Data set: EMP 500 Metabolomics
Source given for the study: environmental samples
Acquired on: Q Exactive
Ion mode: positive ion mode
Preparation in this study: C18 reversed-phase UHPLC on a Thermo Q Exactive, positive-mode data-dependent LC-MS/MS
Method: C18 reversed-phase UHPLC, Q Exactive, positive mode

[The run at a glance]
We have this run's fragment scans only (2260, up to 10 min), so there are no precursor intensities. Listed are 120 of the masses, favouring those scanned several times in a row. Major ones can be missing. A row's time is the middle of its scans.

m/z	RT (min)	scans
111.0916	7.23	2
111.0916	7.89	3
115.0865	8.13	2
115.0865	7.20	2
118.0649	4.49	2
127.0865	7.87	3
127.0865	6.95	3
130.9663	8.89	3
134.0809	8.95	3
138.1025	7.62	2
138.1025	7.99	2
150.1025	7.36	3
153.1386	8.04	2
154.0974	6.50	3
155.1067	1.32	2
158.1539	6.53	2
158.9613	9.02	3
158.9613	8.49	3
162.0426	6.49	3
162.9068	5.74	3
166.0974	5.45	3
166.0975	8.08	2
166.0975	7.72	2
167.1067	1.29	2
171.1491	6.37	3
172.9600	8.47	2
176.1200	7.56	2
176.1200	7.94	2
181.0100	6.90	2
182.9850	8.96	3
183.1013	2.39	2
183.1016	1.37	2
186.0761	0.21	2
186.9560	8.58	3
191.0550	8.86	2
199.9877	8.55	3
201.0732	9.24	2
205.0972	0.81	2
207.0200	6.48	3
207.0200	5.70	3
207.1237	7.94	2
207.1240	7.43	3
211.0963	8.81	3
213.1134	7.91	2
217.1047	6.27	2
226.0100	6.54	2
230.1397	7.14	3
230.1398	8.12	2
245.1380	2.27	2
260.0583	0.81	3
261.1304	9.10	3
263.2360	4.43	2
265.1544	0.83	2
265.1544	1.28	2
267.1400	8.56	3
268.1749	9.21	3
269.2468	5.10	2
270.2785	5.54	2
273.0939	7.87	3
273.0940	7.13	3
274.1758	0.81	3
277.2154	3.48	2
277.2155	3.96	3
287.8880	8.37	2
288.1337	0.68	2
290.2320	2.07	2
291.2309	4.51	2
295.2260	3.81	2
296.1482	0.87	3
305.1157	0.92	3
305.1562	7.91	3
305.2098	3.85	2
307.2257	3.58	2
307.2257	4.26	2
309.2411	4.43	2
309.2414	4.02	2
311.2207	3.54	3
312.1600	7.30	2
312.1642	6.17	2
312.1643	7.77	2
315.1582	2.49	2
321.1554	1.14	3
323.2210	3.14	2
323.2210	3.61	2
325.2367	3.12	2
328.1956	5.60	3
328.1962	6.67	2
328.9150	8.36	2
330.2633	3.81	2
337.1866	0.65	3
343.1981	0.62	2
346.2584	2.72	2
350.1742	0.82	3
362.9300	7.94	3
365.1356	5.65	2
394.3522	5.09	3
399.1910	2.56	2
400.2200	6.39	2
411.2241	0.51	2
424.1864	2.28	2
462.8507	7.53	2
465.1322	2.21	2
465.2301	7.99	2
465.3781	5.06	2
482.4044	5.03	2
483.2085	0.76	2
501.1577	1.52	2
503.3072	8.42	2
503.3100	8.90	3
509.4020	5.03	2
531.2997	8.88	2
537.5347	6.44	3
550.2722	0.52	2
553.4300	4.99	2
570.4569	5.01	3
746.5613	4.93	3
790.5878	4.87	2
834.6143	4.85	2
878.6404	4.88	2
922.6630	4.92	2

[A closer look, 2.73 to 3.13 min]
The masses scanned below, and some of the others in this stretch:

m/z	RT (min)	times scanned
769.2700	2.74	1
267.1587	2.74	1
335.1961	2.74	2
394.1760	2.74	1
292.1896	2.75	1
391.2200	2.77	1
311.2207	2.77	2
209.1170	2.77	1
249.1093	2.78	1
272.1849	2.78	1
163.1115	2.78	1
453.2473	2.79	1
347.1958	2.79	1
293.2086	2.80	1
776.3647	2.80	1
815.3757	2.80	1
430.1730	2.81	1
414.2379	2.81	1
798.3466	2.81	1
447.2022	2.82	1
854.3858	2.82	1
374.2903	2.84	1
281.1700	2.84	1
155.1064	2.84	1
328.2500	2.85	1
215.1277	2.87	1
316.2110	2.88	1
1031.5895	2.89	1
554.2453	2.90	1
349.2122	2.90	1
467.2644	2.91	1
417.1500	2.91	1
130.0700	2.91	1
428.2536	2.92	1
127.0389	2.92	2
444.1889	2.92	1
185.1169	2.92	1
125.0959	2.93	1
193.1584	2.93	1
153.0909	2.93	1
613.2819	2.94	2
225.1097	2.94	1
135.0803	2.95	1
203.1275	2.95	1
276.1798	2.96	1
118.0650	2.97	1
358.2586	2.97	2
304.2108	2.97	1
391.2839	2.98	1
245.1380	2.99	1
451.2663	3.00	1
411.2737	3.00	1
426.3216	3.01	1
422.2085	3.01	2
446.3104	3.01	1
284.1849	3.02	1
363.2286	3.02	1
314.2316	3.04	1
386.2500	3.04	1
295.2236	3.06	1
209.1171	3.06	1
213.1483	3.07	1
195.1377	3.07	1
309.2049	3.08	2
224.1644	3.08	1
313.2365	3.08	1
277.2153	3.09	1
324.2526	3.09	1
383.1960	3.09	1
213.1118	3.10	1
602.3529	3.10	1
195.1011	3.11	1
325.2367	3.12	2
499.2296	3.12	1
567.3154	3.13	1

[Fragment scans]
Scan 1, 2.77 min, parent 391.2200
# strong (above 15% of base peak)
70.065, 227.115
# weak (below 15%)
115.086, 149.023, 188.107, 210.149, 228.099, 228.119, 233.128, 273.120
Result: Fragments with one fitting formula: 115.086 C5H11N2O+, 70.065 C4H8N+. No formula scored well. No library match.

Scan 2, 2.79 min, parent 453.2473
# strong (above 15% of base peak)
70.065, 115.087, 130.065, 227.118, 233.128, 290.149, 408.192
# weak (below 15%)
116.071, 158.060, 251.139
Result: Mass differences fit C2H7N to 408.192. Fragments with one fitting formula: 130.065 C9H8N+, 116.071 C5H10NO2+, 115.087 C5H11N2O+, 70.065 C4H8N+. No formula scored well. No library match.

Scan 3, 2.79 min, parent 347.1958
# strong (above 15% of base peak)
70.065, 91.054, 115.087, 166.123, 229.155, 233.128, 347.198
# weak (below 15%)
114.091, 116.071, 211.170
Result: C19H27N2O4+ fits the precursor's mass; [M+H]+ of C19H26N2O4. Structure not assigned.
Annotated peaks: 347.198 precursor; 233.128 C13H17N2O2+; 229.155 C11H21N2O3+; 211.170 C13H23O2+; 166.123 C10H16NO+; 116.071 C5H10NO2+; 115.087 C5H11N2O+; 114.091 C6H12NO+; 91.054 C7H7+; 70.065 C4H8N+

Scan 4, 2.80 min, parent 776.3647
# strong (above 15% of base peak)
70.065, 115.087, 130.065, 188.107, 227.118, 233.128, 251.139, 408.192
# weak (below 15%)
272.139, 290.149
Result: Fragments with one fitting formula: 130.065 C9H8N+, 115.087 C5H11N2O+, 70.065 C4H8N+. No formula scored well. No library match.

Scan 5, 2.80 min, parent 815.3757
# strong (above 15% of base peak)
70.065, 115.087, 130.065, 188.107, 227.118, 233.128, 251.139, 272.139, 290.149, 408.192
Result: Best ion formula, uncertain: C46H51N6O8+. (p = 0.57).
Annotated peaks: 408.192 C23H26N3O4+; 290.149 C15H20N3O3+; 272.139 C15H18N3O2+; 251.139 C13H19N2O3+; 233.128 C13H17N2O2+; 227.118 C14H15N2O+; 188.107 C12H14NO+; 130.065 C9H8N+; 115.087 C5H11N2O+; 70.065 C4H8N+

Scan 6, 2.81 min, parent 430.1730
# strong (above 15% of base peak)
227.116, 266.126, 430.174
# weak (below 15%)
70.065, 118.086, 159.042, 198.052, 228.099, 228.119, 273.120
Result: C23H25N3NaO4+; most likely C23H25N3O4 as [M+Na]+. No structure assigned. (p = 0.95).
Chance of each structure for C23H25N3O4 [M+Na]+: O=C(Cc1ccccc1)NCCCC(NC(=O)Cc1c[nH]c2ccccc12)C(=O)O (in silico): 0.12; not listed: 0.88
Annotated peaks: 430.174 precursor; 273.120 C13H18N2NaO3+; 266.126 C14H17N3NaO+; 228.099 C12H15NNaO2+; 227.116 C12H16N2NaO+; 198.052 C10H9NNaO2+; 159.042 C8H8NaO2+; 118.086 C5H12NO2+; 70.065 C4H8N+

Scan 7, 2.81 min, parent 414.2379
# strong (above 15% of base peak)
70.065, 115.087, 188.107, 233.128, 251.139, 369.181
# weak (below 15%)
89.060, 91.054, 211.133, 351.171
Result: Mass differences fit C2H7N to 369.181. Fragments with one fitting formula: 115.087 C5H11N2O+, 91.054 C7H7+, 89.060 C4H9O2+, 70.065 C4H8N+. Formula candidates: C23H32N3O4+ 0.41. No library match.

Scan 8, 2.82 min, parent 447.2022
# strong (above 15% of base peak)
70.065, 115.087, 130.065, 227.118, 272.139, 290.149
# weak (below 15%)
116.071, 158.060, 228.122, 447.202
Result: C25H27N4O4+; most likely C25H26N4O4 as [M+H]+. No structure assigned. (p = 0.99). Likely class: Carboxylic acids and derivatives.
Chance of each structure for C25H26N4O4 [M+H]+: O=C(Cc1c[nH]c2ccccc12)NCCCC(NC(=O)Cc1c[nH]c2ccccc12)C(=O)O (in silico): 0.21; not listed: 0.79
Annotated peaks: 447.202 precursor; 290.149 C15H20N3O3+; 272.139 C15H18N3O2+; 227.118 C14H15N2O+; 158.060 C10H8NO+; 130.065 C9H8N+; 116.071 C5H10NO2+; 115.087 C5H11N2O+; 70.065 C4H8N+

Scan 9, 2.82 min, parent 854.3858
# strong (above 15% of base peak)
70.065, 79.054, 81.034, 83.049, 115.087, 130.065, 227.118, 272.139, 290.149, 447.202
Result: Fragments with one fitting formula: 130.065 C9H8N+, 115.087 C5H11N2O+, 83.049 C5H7O+, 81.034 C5H5O+, 79.054 C6H7+, 70.065 C4H8N+. No formula scored well. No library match.

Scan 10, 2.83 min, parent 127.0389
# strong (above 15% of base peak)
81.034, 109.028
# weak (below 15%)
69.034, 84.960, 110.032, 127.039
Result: Ion formula C6H7O3+; adduct and structure open. (p = 1.00).
Annotated peaks: 127.039 precursor; 109.028 C6H5O2+ (loss of H2O); 81.034 C5H5O+ (loss of CH2O2); 69.034 C4H5O+ (loss of C2H2O2)

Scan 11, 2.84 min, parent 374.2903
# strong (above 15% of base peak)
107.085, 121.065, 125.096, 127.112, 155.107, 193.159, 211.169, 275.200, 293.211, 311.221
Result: Best ion formula, uncertain: C20H40NO5+. (p = 0.88). Likely class: Fatty Acyls. A better scan would help confirm this.
Annotated peaks: 311.221 C18H31O4+; 293.211 C18H29O3+; 275.200 C18H27O2+; 211.169 C13H23O2+; 193.159 C13H21O+; 155.107 C9H15O2+; 127.112 C8H15O+; 125.096 C8H13O+; 121.065 C8H9O+; 107.085 C8H11+

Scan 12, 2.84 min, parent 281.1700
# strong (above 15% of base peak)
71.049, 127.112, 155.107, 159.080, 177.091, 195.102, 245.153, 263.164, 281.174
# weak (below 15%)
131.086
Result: Best ion formula, uncertain: C14H26NaO4+. The call may need more than this one scan. (p = 0.52).
Annotated peaks: 281.174 precursor; 155.107 C9H15O2+; 131.086 C10H11+; 127.112 C8H15O+; 71.049 C4H7O+

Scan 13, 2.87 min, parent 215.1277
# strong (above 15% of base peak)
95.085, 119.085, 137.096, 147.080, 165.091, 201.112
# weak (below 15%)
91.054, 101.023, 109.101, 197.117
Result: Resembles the [M+H]+ spectrum of 10-Methoxy-10-oxodecanoic acid (COC(=O)CCCCCCCCC(=O)O, m/z 217.1434); the precursor differs by -H2. So [M+H]+ of C11H18O4. Probably two fewer hydrogens (one more ring or double bond); the site is not known. The scaffold is a hypothesis.
Annotated peaks: 201.112 C10H17O4+ (loss of CH2); 165.091 C10H13O2+; 147.080 C10H11O+; 137.096 C9H13O+ (loss of C2H6O3); 119.085 C9H11+; 109.101 C8H13+; 95.085 C7H11+; 91.054 C7H7+

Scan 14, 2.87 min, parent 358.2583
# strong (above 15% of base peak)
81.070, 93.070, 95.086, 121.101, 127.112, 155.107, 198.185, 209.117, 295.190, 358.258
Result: Best ion formula, uncertain: C19H36NO5+. (p = 0.64).
Annotated peaks: 358.258 precursor; 295.190 C17H27O4+; 198.185 C12H24NO+; 155.107 C9H15O2+; 127.112 C8H15O+; 121.101 C9H13+; 95.086 C7H11+; 93.070 C7H9+; 81.070 C6H9+

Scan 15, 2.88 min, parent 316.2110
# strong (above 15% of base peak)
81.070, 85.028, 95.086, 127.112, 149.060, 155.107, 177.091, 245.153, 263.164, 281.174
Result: Best ion formula, uncertain: C16H30NO5+. (p = 0.78).
Annotated peaks: 281.174 C16H25O4+ (loss of H2O + NH3); 263.164 C16H23O3+ (loss of 2 H2O + NH3); 245.153 C16H21O2+; 155.107 C9H15O2+; 149.060 C9H9O2+; 127.112 C8H15O+; 95.086 C7H11+; 85.028 C4H5O2+; 81.070 C6H9+

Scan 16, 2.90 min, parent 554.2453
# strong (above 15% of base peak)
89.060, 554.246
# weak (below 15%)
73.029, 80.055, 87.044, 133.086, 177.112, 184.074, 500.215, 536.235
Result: Mass differences fit H2O to 536.235, 3 H2O to 500.215. Fragments with one fitting formula: 133.086 C6H13O3+, 89.060 C4H9O2+, 87.044 C4H7O2+, 73.029 C3H5O2+. No formula scored well. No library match.

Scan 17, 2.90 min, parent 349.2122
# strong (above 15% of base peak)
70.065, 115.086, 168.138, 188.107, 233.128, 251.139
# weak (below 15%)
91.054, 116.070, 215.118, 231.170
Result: C19H29N2O4+; most likely C19H28N2O4 as [M+H]+. No structure assigned. (p = 0.71).
Annotated peaks: 251.139 C13H19N2O3+ (loss of C6H10O); 233.128 C13H17N2O2+; 231.170 C11H23N2O3+; 215.118 C13H15N2O+; 188.107 C12H14NO+; 168.138 C10H18NO+; 116.070 C5H10NO2+; 115.086 C5H11N2O+; 91.054 C7H7+; 70.065 C4H8N+

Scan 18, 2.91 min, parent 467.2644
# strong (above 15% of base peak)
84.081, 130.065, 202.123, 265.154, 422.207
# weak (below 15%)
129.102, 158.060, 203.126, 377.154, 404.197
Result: Best ion formula, uncertain: C26H35N4O4+. (p = 0.83).
Annotated peaks: 422.207 C24H28N3O4+ (loss of C2H7N); 404.197 C24H26N3O3+; 265.154 C14H21N2O3+; 202.123 C13H16NO+; 158.060 C10H8NO+; 130.065 C9H8N+; 129.102 C6H13N2O+; 84.081 C5H10N+

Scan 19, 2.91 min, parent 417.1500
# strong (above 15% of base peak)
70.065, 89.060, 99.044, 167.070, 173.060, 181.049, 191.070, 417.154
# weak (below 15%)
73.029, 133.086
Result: Formula candidates: C17H25N2O10+ 0.58. The first would be C17H24N2O10 as [M+H]+. If C17H25N2O10+: assigned ions: 191.070 C11H11O3+, 181.049 C9H9O4+, 173.060 C11H9O2+, 167.070 C9H11O3+, 133.086 C6H13O3+, 99.044 C5H7O2+, 89.060 C4H9O2+, 73.029 C3H5O2+, 70.065 C4H8N+. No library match.

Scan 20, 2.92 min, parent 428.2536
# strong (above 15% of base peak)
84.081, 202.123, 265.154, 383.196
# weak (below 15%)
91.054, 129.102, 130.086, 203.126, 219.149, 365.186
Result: Best ion formula, uncertain: C24H34N3O4+. (p = 0.79).
Annotated peaks: 383.196 C22H27N2O4+ (loss of C2H7N); 365.186 C22H25N2O3+; 265.154 C14H21N2O3+; 202.123 C13H16NO+; 129.102 C6H13N2O+; 91.054 C7H7+; 84.081 C5H10N+

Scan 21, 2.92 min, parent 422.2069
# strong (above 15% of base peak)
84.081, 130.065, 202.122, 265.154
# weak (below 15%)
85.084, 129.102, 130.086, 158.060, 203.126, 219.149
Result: Ion formula C24H28N3O4+; adduct and structure open. (p = 1.00). Likely class: Carboxylic acids and derivatives.
Annotated peaks: 265.154 C14H21N2O3+; 202.122 C13H16NO+; 158.060 C10H8NO+; 130.065 C9H8N+; 84.081 C5H10N+

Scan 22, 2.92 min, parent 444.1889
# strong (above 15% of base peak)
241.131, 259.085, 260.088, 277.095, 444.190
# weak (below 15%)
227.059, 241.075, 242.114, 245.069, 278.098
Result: Best ion formula, uncertain: C24H27N3NaO4+. (p = 0.64).
Annotated peaks: 444.190 precursor; 277.095 C15H14N2NaO2+; 259.085 C15H12N2NaO+; 245.069 C14H10N2NaO+; 241.131 C13H18N2NaO+; 241.075 C17H9N2+

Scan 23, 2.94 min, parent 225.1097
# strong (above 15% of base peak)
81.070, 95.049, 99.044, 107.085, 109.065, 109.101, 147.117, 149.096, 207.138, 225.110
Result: Best ion formula, uncertain: C10H18NaO4+. (p = 0.75).
Annotated peaks: 225.110 precursor; 149.096 C10H13O+; 109.101 C8H13+; 109.065 C7H9O+; 107.085 C8H11+; 99.044 C5H7O2+; 95.049 C6H7O+; 81.070 C6H9+

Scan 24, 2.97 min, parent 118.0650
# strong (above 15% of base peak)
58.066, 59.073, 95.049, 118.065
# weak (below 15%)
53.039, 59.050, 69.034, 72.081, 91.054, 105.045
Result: Ion formula C8H8N+; adduct and structure open.

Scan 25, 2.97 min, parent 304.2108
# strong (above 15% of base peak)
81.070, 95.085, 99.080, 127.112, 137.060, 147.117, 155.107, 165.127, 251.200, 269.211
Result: Best ion formula, uncertain: C15H30NO5+. A better scan would help confirm this. (p = 0.70).
Annotated peaks: 165.127 C11H17O+; 155.107 C9H15O2+; 147.117 C11H15+; 137.060 C8H9O2+; 127.112 C8H15O+; 99.080 C6H11O+; 95.085 C7H11+; 81.070 C6H9+

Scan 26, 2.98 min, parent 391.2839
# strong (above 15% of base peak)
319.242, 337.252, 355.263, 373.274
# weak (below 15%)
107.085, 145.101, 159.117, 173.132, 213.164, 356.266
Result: C24H40O5, seen as [M+H-H2O]+. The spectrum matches cholic acid, CC(CCC(=O)O)C1CCC2C3C(O)CC4CC(O)CCC4(C)C3CC(O)C12C (MSI level 2). Could also be 3a,4b,7a-trihydroxy-5b-cholanoic acid (CC(CCC(=O)O)C1CCC2C3C(O)CC4C(O)C(O)CCC4(C)C3CCC12C). Compound class: Lipids and lipid-like molecules > Steroids and steroid derivatives.
Annotated peaks: 373.274 C24H37O3+ (loss of H2O); 355.263 C24H35O2+ (loss of 2 H2O); 337.252 C24H33O+ (loss of 3 H2O); 319.242 C24H31+; 213.164 C16H21+; 173.132 C13H17+; 159.117 C12H15+; 145.101 C11H13+; 107.085 C8H11+

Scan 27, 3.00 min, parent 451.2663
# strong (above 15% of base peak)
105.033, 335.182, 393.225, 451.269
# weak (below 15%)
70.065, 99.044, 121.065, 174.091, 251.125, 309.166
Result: Fragments with one fitting formula: 70.065 C4H8N+. No formula scored well. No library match.

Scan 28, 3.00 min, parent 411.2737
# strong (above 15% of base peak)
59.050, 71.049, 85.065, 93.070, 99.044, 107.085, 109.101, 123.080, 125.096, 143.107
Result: Fragments with one fitting formula: 109.101 C8H13+, 107.085 C8H11+, 93.070 C7H9+, 71.049 C4H7O+, 59.050 C3H7O+. No formula scored well. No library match.

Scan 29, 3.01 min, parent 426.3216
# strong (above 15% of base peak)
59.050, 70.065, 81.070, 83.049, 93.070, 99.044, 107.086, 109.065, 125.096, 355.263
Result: Best ion formula, uncertain: C24H44NO5+. (p = 0.63).
Annotated peaks: 355.263 C24H35O2+; 125.096 C8H13O+; 109.065 C7H9O+; 107.086 C8H11+; 99.044 C5H7O2+; 93.070 C7H9+; 83.049 C5H7O+; 81.070 C6H9+; 59.050 C3H7O+

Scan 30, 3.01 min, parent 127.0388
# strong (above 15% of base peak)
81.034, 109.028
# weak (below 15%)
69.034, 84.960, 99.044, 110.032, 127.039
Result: Ion formula C6H7O3+; adduct and structure open. (p = 1.00).
Annotated peaks: 127.039 precursor; 109.028 C6H5O2+ (loss of H2O); 81.034 C5H5O+ (loss of CH2O2); 69.034 C4H5O+ (loss of C2H2O2)

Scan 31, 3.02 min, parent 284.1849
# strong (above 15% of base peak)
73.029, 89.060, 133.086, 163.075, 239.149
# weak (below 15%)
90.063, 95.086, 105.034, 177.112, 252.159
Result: Best ion formula, uncertain: C15H26NO4+. A better scan would help confirm this. (p = 0.88).
Annotated peaks: 252.159 C14H22NO3+ (loss of CH4O); 105.034 C7H5O+; 95.086 C7H11+; 73.029 C3H5O2+

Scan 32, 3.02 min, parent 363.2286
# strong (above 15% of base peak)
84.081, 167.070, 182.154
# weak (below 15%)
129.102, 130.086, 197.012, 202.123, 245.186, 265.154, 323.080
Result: Formula candidates: C20H31N2O4+ 0.72. The first would be C20H30N2O4 as [M+H]+. If C20H31N2O4+: fragments: 265.154 C14H21N2O3+, 245.186 C12H25N2O3+, 202.123 C13H16NO+, 182.154 C11H20NO+, 167.070 C9H11O3+, 130.086 C6H12NO2+, 129.102 C6H13N2O+, 84.081 C5H10N+. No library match.

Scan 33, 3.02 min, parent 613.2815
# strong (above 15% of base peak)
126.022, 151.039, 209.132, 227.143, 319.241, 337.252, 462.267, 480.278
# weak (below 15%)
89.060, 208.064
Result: [M+NH4]+ of C26H45NO10S2; a weak lead is 3-Sulfocholyltaurine, CC(CCC(=O)NCCS(=O)(=O)O)C1CCC2C3C(O)CC4CC(OS(=O)(=O)O)CCC4(C)C3CC(O)C12C or something close to it. (p = 0.52). Likely class: Steroids and steroid derivatives.
Chance of each structure for C26H45NO10S2 [M+NH4]+: 3-Sulfocholyltaurine, CC(CCC(=O)NCCS(=O)(=O)O)C1CCC2C3C(O)CC4CC(OS(=O)(=O)O)CCC4(C)C3CC(O)C12C: 0.28; CC(CCC(=O)NCCS(=O)(=O)O)C1CCC2C3C(OS(=O)(=O)O)CC4CC(O)CCC4(C)C3CC(O)C12C: 0.14; CC(CCC(=O)NCCS(=O)(=O)O)C1CCC2C3C(O)CC4CC(O)CCC4(C)C3CC(OS(=O)(=O)O)C12C (in silico): 0.03; not listed: 0.55
Annotated peaks: 480.278 C22H42NO10+; 462.267 C22H40NO9+; 227.143 C16H19O+; 208.064 C7H14NO4S+; 151.039 C8H7O3+; 126.022 C2H8NO3S+; 89.060 C4H9O2+

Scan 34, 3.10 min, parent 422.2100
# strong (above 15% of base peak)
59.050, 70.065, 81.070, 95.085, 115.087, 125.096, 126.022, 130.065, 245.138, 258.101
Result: Fragments with one fitting formula: 130.065 C9H8N+, 125.096 C8H13O+, 115.087 C5H11N2O+, 95.085 C7H11+, 81.070 C6H9+, 70.065 C4H8N+, 59.050 C3H7O+. Formula candidates: C21H32N3O4S+ 0.20. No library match.

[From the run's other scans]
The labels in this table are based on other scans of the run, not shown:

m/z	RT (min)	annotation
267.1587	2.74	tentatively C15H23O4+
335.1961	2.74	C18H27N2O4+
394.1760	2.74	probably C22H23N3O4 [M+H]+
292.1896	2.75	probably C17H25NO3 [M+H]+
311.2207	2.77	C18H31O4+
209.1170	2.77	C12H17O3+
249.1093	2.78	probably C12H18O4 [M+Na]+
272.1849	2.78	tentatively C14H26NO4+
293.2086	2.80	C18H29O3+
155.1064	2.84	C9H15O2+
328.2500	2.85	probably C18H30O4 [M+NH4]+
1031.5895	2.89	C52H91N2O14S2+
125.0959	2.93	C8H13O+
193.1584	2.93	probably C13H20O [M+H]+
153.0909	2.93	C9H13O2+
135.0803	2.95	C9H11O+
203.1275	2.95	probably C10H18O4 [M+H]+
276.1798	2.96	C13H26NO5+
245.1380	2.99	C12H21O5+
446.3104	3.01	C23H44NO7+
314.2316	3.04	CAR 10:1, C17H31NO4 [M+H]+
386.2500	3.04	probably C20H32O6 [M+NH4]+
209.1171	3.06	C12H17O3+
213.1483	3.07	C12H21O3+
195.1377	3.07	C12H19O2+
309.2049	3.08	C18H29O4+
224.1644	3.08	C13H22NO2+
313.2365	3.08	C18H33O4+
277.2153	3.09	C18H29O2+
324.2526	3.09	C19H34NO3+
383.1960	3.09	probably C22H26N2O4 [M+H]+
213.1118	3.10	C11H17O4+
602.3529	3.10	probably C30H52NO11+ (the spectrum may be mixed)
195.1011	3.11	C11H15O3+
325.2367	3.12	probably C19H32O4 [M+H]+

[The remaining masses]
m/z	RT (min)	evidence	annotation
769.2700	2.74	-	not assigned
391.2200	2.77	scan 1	not assigned
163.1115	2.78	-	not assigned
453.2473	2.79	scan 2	not assigned
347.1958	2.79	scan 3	probably C19H26N2O4 [M+H]+
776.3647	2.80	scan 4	not assigned
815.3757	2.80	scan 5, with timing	probably [2M+H]+ of the molecule that gives 430.1730 (C23H25N3O4)
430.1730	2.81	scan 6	probably C23H25N3O4 [M+Na]+
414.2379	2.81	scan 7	not assigned
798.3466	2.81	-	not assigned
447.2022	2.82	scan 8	probably C25H26N4O4 [M+H]+
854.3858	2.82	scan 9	not assigned
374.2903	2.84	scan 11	tentatively C20H40NO5+
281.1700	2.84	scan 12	tentatively C14H26NaO4+
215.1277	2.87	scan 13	probably C11H18O4 [M+H]+
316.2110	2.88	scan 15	tentatively C16H30NO5+
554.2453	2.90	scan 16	not assigned
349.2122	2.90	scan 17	probably C19H28N2O4 [M+H]+
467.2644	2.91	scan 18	tentatively C26H35N4O4+
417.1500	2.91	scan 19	not assigned
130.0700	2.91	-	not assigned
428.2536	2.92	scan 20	tentatively C24H34N3O4+
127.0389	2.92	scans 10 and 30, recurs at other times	C6H7O3+ (perhaps background, or a peak's tail)
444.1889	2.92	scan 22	tentatively C24H27N3NaO4+
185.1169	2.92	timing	probably [M+H-H2O]+ of the molecule that gives 203.1275 (C10H18O4)
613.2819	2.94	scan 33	tentatively 3-Sulfocholyltaurine or an isomer, C26H45NO10S2 [M+NH4]+
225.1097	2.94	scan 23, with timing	probably [M+Na]+ of the molecule that gives 203.1275 (C10H18O4)
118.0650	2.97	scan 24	probably C8H8N+
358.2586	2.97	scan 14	tentatively C19H36NO5+
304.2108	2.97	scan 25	tentatively C15H30NO5+
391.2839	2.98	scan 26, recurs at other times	putatively cholic acid or an isomer, C24H40O5 [M+H-H2O]+ (perhaps background, or a peak's tail)
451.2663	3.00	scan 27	not assigned
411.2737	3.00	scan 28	not assigned
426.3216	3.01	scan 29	tentatively C24H44NO5+
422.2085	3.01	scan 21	C24H28N3O4+
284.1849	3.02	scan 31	tentatively C15H26NO4+
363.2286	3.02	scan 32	not assigned
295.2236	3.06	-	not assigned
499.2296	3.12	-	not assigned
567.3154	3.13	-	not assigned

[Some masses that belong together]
- At 2.81 min, 2 masses probably come from one molecule, C23H25N3O4: 430.1730 [M+Na]+ and 815.3757 [2M+H]+.
- At 2.95 min, 3 masses probably come from one molecule, C10H18O4: 203.1275 [M+H]+, 225.1097 [M+Na]+ and 185.1169 [M+H-H2O]+.